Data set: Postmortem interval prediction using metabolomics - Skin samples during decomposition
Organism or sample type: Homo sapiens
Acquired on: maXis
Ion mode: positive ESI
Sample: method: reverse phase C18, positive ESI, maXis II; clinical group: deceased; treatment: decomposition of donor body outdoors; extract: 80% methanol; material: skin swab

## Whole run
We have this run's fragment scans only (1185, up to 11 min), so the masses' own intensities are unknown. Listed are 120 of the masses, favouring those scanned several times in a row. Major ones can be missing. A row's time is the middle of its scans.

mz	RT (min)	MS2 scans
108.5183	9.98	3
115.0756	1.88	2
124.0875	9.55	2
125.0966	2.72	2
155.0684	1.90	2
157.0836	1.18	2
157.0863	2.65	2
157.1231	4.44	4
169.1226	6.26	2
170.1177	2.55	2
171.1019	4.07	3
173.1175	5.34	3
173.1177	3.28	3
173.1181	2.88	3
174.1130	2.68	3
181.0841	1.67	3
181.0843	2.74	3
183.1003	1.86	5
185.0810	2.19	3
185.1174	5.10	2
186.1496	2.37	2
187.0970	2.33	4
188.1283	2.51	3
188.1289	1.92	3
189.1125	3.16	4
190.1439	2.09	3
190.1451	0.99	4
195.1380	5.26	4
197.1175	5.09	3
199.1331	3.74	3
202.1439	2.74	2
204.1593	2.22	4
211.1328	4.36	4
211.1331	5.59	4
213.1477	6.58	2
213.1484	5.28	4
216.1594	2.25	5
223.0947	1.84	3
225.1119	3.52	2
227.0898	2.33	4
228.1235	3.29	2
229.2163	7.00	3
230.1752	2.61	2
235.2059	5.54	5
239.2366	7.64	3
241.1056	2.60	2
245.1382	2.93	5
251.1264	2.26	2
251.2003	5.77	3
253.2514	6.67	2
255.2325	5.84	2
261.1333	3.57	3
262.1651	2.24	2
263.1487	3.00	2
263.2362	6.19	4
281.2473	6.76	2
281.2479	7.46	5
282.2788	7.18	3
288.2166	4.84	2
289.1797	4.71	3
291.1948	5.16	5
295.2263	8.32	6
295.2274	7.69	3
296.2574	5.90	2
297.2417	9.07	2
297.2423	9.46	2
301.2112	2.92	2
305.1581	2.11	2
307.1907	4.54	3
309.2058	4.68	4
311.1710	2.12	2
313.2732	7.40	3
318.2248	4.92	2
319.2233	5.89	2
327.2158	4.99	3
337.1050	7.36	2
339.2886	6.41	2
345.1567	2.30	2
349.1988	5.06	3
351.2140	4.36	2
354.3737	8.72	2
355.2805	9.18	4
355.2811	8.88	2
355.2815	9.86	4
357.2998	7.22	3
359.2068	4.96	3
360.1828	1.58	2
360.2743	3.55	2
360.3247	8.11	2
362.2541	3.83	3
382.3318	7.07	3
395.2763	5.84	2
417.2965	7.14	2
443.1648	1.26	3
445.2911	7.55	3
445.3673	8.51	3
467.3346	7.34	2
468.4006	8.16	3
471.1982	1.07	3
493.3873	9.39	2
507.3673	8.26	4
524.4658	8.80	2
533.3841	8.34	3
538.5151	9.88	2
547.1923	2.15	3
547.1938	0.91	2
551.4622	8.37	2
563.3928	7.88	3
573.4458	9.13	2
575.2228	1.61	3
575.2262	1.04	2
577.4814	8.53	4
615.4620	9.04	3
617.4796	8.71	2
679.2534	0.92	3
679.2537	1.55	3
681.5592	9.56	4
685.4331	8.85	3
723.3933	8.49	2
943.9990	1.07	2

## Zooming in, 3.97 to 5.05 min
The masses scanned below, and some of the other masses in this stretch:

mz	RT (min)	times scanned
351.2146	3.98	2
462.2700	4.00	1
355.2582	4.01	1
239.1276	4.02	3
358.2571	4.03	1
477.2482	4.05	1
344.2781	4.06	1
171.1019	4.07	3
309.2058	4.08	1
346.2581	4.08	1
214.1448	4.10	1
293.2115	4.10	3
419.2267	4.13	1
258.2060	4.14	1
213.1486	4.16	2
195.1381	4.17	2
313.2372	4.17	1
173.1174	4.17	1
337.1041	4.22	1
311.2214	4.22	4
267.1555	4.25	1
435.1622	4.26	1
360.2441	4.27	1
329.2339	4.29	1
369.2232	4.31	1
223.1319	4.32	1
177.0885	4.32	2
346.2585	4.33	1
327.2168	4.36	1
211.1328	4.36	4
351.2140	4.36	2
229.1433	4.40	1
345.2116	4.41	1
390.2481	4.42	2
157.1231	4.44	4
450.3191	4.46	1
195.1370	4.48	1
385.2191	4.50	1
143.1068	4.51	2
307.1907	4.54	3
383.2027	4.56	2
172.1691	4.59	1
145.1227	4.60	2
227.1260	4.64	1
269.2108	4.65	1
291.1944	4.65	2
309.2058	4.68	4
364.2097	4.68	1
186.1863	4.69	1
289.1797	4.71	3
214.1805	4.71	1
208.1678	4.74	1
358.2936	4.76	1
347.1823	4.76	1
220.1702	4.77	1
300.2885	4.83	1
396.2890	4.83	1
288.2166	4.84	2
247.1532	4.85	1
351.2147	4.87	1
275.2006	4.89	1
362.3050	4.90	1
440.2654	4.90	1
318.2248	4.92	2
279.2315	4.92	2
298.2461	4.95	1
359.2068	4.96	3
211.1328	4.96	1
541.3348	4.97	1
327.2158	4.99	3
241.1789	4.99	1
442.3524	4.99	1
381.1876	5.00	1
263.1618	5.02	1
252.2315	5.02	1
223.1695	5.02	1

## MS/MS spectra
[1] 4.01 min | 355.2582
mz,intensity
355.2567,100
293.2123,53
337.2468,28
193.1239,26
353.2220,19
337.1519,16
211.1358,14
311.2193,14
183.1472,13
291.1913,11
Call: Precursor loses H2O to 337.2468. Ranked ion formulas (unconfirmed): C19H35N2O4+ 0.86. Top candidate: [M+H]+ of C19H34N2O4. If C19H35N2O4+: peaks explained: 337.2468 C19H33N2O3+, 311.2193 C18H31O4+, 293.2123 C18H29O3+, 193.1239 C12H17O2+, 183.1472 C10H19N2O+.

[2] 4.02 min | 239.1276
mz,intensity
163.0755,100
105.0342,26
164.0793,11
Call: C13H19O4+; most likely C13H18O4 as [M+H]+. No structure assigned.
Assigned peaks:
  m/z 163.0755 C10H11O2+ (loss of C3H8O2)
  m/z 105.0342 C7H5O+

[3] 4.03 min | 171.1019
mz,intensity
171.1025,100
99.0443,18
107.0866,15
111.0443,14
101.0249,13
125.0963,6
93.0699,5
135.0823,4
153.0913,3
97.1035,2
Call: Ion formula C9H15O3+; adduct and structure open.
Assigned peaks:
  m/z 171.1025 C9H15O3+ (precursor)
  m/z 153.0913 C9H13O2+ (loss of H2O)
  m/z 135.0823 C9H11O+ (loss of 2 H2O)
  m/z 125.0963 C8H13O+ (loss of CH2O2)
  m/z 111.0443 C6H7O2+ (loss of C3H8O)
  m/z 107.0866 C8H11+ (loss of CH2O2 + H2O)
  m/z 101.0249 C4H5O3+ (loss of C5H10)
  m/z 99.0443 C5H7O2+ (loss of C4H8O)
  m/z 93.0699 C7H9+ (loss of C2H6O3)

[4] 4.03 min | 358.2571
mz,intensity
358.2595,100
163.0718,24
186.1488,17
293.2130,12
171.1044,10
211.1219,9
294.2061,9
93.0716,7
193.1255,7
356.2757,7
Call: Small ions: 93.0716 C7H9+.

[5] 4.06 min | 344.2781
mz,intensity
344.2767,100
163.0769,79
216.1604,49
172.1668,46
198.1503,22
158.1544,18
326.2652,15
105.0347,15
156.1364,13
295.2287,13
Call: Best ion formula, uncertain: C19H38NO4+.
Assigned peaks:
  m/z 344.2767 C19H38NO4+ (precursor)
  m/z 295.2287 C18H31O3+
  m/z 216.1604 C11H22NO3+
  m/z 198.1503 C11H20NO2+
  m/z 163.0769 C10H11O2+
  m/z 158.1544 C9H20NO+
  m/z 105.0347 C7H5O+

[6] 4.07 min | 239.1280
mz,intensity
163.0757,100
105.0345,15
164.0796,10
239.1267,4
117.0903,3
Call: C13H19O4+; most likely C13H18O4 as [M+H]+. No structure assigned.
Assigned peaks:
  m/z 239.1267 C13H19O4+ (precursor)
  m/z 163.0757 C10H11O2+ (loss of C3H8O2)
  m/z 105.0345 C7H5O+

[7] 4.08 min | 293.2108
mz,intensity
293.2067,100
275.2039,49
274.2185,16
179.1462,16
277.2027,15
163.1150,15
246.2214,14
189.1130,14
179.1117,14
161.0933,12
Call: No confident match or formula.

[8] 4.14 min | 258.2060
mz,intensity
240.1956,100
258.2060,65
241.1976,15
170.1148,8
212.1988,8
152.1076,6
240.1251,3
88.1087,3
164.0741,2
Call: Best ion formula, uncertain: C14H28NO3+.
Assigned peaks:
  m/z 258.2060 C14H28NO3+ (precursor)
  m/z 240.1956 C14H26NO2+ (loss of H2O)
  m/z 212.1988 C13H26NO+ (loss of CH2O2)

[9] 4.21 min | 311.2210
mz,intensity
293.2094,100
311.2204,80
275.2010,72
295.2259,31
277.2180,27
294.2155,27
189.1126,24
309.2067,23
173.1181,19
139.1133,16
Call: Ion formula C18H31O4+; adduct and structure open.
Assigned peaks:
  m/z 311.2204 C18H31O4+ (precursor)
  m/z 293.2094 C18H29O3+ (loss of H2O)
  m/z 275.2010 C18H27O2+ (loss of 2 H2O)
  m/z 189.1126 C9H17O4+
  m/z 173.1181 C9H17O3+
  m/z 139.1133 C9H15O+

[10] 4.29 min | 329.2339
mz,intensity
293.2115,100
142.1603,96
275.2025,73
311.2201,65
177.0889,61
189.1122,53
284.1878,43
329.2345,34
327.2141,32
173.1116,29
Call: Best ion formula, uncertain: C18H33O5+. This scan alone may not settle the call.

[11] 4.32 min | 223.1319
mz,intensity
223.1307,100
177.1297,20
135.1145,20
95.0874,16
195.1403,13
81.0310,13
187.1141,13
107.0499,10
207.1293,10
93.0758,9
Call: Best ion formula, uncertain: C13H19O3+.

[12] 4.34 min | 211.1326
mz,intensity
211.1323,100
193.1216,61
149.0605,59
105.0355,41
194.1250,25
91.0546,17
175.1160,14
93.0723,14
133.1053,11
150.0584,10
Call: Ion formula C12H19O3+; adduct and structure open.
Assigned peaks:
  m/z 211.1323 C12H19O3+ (precursor)
  m/z 193.1216 C12H17O2+ (loss of H2O)
  m/z 149.0605 C9H9O2+
  m/z 91.0546 C7H7+

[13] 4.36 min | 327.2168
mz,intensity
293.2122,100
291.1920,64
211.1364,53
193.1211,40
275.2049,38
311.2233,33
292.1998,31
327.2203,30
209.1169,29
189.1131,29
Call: Best ion formula, uncertain: C18H31O5+.

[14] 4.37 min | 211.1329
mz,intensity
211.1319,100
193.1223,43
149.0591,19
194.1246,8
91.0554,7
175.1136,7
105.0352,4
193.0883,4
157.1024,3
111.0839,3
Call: Ion formula C12H19O3+; adduct and structure open.
Assigned peaks:
  m/z 211.1319 C12H19O3+ (precursor)
  m/z 193.1223 C12H17O2+ (loss of H2O)
  m/z 175.1136 C12H15O+ (loss of 2 H2O)
  m/z 157.1024 C12H13+ (loss of 3 H2O)
  m/z 149.0591 C9H9O2+
  m/z 105.0352 C7H5O+
  m/z 91.0554 C7H7+

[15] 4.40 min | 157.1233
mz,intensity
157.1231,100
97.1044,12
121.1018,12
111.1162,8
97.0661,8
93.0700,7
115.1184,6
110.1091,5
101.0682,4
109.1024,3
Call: C9H17O2+; most likely C9H16O2 as [M+H]+. No structure assigned.

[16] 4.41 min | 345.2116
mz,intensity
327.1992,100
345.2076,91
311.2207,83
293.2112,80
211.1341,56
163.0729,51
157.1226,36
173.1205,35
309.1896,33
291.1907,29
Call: Precursor loses 2 H2O to 309.1896.

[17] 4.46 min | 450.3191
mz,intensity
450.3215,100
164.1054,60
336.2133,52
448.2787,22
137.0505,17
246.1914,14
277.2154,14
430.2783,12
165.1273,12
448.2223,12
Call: Best ion formula, uncertain: C26H44NO5+. This scan alone may not settle the call.

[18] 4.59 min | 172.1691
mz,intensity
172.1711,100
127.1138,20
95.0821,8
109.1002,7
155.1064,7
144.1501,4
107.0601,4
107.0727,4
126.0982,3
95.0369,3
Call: Best ion formula, uncertain: C10H22NO+. This scan alone may not settle the call.

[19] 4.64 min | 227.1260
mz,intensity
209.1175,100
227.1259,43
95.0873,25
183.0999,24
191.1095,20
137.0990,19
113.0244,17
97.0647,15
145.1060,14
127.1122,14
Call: Best ion formula, uncertain: C12H19O4+.
Assigned peaks:
  m/z 227.1259 C12H19O4+ (precursor)
  m/z 209.1175 C12H17O3+ (loss of H2O)
  m/z 183.0999 C10H15O3+ (loss of C2H4O)
  m/z 127.1122 C8H15O+
  m/z 113.0244 C5H5O3+
  m/z 97.0647 C6H9O+
  m/z 95.0873 C7H11+

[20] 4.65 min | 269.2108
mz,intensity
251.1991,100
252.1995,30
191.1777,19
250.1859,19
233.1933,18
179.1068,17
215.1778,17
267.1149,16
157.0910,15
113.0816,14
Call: Best ion formula, uncertain: C16H29O3+. Much of the strong signal is not assigned to this ion.

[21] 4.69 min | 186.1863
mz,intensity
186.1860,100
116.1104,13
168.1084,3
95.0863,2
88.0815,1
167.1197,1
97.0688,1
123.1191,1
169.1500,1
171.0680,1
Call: Ion formula C11H24NO+; adduct and structure open. This scan alone may not settle the call.

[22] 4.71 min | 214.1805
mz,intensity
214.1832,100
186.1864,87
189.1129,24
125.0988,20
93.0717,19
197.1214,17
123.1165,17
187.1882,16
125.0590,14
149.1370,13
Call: Precursor loses CO to 186.1864, C3H9NO2 to 123.1165. Ranked ion formulas (unconfirmed): C12H24NO2+ 0.17.

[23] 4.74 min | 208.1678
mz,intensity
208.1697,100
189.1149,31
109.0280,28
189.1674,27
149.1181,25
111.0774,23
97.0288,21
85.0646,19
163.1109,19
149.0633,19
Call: Best ion formula, uncertain: C11H23NNaO+. Another ion of the same compound would help confirm this.

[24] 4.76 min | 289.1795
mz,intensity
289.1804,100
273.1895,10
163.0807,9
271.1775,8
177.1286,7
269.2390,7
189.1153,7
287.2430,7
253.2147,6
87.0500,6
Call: Best ion formula, uncertain: C18H25O3+.

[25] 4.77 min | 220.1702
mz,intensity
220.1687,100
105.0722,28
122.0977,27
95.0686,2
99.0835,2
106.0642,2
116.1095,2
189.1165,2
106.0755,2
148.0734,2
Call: Ion formula C14H22NO+; adduct and structure open. This scan alone may not settle the call.

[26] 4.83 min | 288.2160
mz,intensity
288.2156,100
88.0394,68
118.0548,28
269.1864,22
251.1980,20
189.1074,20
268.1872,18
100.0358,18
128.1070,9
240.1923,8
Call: Best ion formula, uncertain: C15H30NO4+.

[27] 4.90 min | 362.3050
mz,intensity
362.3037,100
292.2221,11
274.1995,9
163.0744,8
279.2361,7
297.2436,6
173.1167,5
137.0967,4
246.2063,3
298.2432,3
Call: Best ion formula, uncertain: C23H40NO2+. This scan alone may not settle the call.

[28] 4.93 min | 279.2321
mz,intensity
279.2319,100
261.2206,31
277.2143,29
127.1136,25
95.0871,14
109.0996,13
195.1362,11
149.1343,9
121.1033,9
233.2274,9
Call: Ion formula C18H31O2+; adduct and structure open.
Assigned peaks:
  m/z 279.2319 C18H31O2+ (precursor)
  m/z 261.2206 C18H29O+ (loss of H2O)
  m/z 233.2274 C17H29+ (loss of CH2O2)
  m/z 195.1362 C12H19O2+ (loss of C6H12)
  m/z 149.1343 C11H17+
  m/z 127.1136 C8H15O+
  m/z 109.0996 C8H13+
  m/z 95.0871 C7H11+

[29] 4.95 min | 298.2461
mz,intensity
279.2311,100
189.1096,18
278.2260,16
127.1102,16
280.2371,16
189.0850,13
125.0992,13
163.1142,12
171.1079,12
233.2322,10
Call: Best ion formula, uncertain: C18H33O3+. The selected precursor is its M+1 isotope peak.

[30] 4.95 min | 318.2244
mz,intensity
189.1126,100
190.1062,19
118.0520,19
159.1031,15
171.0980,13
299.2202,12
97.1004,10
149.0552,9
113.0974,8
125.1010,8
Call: Best ion formula, uncertain: C16H32NO5+. This scan alone may not settle the call.
Assigned peaks:
  m/z 190.1062 C8H16NO4+
  m/z 189.1126 C9H17O4+
  m/z 159.1031 C8H15O3+
  m/z 113.0974 C7H13O+
  m/z 97.1004 C7H13+

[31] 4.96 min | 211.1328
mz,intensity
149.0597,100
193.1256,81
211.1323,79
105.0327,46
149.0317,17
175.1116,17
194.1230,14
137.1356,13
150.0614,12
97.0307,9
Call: Best ion formula, uncertain: C12H19O3+. This scan alone may not settle the call.
Assigned peaks:
  m/z 211.1323 C12H19O3+ (precursor)
  m/z 175.1116 C12H15O+ (loss of 2 H2O)
  m/z 149.0597 C9H9O2+
  m/z 105.0327 C7H5O+

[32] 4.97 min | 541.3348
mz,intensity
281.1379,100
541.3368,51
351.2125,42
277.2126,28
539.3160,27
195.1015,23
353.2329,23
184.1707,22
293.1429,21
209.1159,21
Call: No confident match or formula.

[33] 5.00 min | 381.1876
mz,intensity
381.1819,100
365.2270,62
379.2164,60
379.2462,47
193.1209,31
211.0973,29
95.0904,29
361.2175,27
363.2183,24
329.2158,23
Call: No annotation.

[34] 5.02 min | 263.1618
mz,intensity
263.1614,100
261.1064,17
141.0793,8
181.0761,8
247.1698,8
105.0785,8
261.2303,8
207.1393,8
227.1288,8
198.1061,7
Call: Ion formula C14H24NaO3+; adduct and structure open. Another ion of the same compound would help confirm this.

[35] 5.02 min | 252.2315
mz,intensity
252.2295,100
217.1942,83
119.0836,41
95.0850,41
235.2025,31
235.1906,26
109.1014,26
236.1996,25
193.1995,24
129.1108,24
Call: Best ion formula, uncertain: C16H30NO+.

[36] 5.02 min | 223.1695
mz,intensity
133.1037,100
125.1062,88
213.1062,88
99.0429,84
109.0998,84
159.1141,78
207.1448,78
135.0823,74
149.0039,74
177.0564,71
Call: Ion formula C14H23O2+; adduct and structure open. This scan alone may not settle the call.

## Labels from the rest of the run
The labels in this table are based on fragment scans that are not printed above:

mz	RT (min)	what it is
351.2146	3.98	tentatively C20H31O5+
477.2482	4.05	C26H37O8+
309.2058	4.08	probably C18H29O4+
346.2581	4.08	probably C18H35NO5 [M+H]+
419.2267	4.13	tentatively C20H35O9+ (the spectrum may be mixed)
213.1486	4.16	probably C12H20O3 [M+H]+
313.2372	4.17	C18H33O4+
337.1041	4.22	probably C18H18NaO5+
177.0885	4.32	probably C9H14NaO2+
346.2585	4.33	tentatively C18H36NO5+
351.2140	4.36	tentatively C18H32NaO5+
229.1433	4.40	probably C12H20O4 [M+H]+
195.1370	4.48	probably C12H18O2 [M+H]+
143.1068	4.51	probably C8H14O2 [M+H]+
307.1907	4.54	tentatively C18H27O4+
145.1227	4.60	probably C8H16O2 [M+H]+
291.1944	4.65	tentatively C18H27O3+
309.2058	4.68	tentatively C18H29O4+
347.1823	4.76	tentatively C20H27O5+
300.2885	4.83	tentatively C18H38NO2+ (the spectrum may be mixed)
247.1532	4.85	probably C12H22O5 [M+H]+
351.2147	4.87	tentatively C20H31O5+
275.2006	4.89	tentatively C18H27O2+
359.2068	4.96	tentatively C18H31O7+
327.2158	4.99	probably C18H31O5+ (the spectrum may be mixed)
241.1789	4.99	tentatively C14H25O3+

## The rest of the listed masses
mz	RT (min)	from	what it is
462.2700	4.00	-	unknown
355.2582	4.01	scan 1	unknown
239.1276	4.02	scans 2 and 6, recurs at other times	probably C13H18O4 [M+H]+ (perhaps background, or a peak's tail)
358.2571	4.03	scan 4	unknown
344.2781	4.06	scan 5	tentatively C19H38NO4+
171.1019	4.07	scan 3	C9H15O3+
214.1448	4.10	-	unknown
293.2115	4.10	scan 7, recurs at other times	unknown (perhaps background, or a peak's tail)
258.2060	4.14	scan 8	tentatively C14H28NO3+
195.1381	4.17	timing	probably [M+H-H2O]+ of the molecule that gives 213.1486 (C12H20O3)
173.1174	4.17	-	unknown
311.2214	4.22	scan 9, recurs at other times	C18H31O4+ (perhaps background, or a peak's tail)
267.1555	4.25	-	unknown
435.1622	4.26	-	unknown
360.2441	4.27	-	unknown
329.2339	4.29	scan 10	tentatively C18H33O5+
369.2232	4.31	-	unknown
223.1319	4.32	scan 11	tentatively C13H19O3+
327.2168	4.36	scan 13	tentatively C18H31O5+
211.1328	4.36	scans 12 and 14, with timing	probably [M+H-H2O]+ of the molecule that gives 229.1433 (C12H20O4)
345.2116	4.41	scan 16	unknown
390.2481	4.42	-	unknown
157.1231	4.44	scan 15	probably C9H16O2 [M+H]+
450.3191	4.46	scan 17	tentatively C26H44NO5+
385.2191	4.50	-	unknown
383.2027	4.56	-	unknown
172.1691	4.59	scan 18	tentatively C10H22NO+
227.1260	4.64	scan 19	tentatively C12H19O4+
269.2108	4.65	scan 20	tentatively C16H29O3+ (the spectrum may be mixed)
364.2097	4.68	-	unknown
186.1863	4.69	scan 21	probably C11H24NO+
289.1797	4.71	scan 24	tentatively C18H25O3+
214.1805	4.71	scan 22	unknown
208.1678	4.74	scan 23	tentatively C11H23NNaO+
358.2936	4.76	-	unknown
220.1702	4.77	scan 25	probably C14H22NO+
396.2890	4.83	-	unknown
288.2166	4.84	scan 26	tentatively C15H30NO4+
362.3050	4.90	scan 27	tentatively C23H40NO2+
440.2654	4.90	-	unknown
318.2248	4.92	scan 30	tentatively C16H32NO5+
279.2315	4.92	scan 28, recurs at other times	C18H31O2+ (perhaps background, or a peak's tail)
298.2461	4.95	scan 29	perhaps an isotope peak of C18H33O3+
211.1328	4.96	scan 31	tentatively C12H19O3+
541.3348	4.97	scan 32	unknown
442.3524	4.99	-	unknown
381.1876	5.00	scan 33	unknown
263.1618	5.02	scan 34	probably C14H24NaO3+
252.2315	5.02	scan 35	tentatively C16H30NO+
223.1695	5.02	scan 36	probably C14H23O2+

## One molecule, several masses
- At 4.16 min, 2 masses probably come from one molecule, C12H20O3: 213.1486 [M+H]+ and 195.1381 [M+H-H2O]+.
- At 4.40 min, 2 masses probably come from one molecule, C12H20O4: 229.1433 [M+H]+ and 211.1328 [M+H-H2O]+.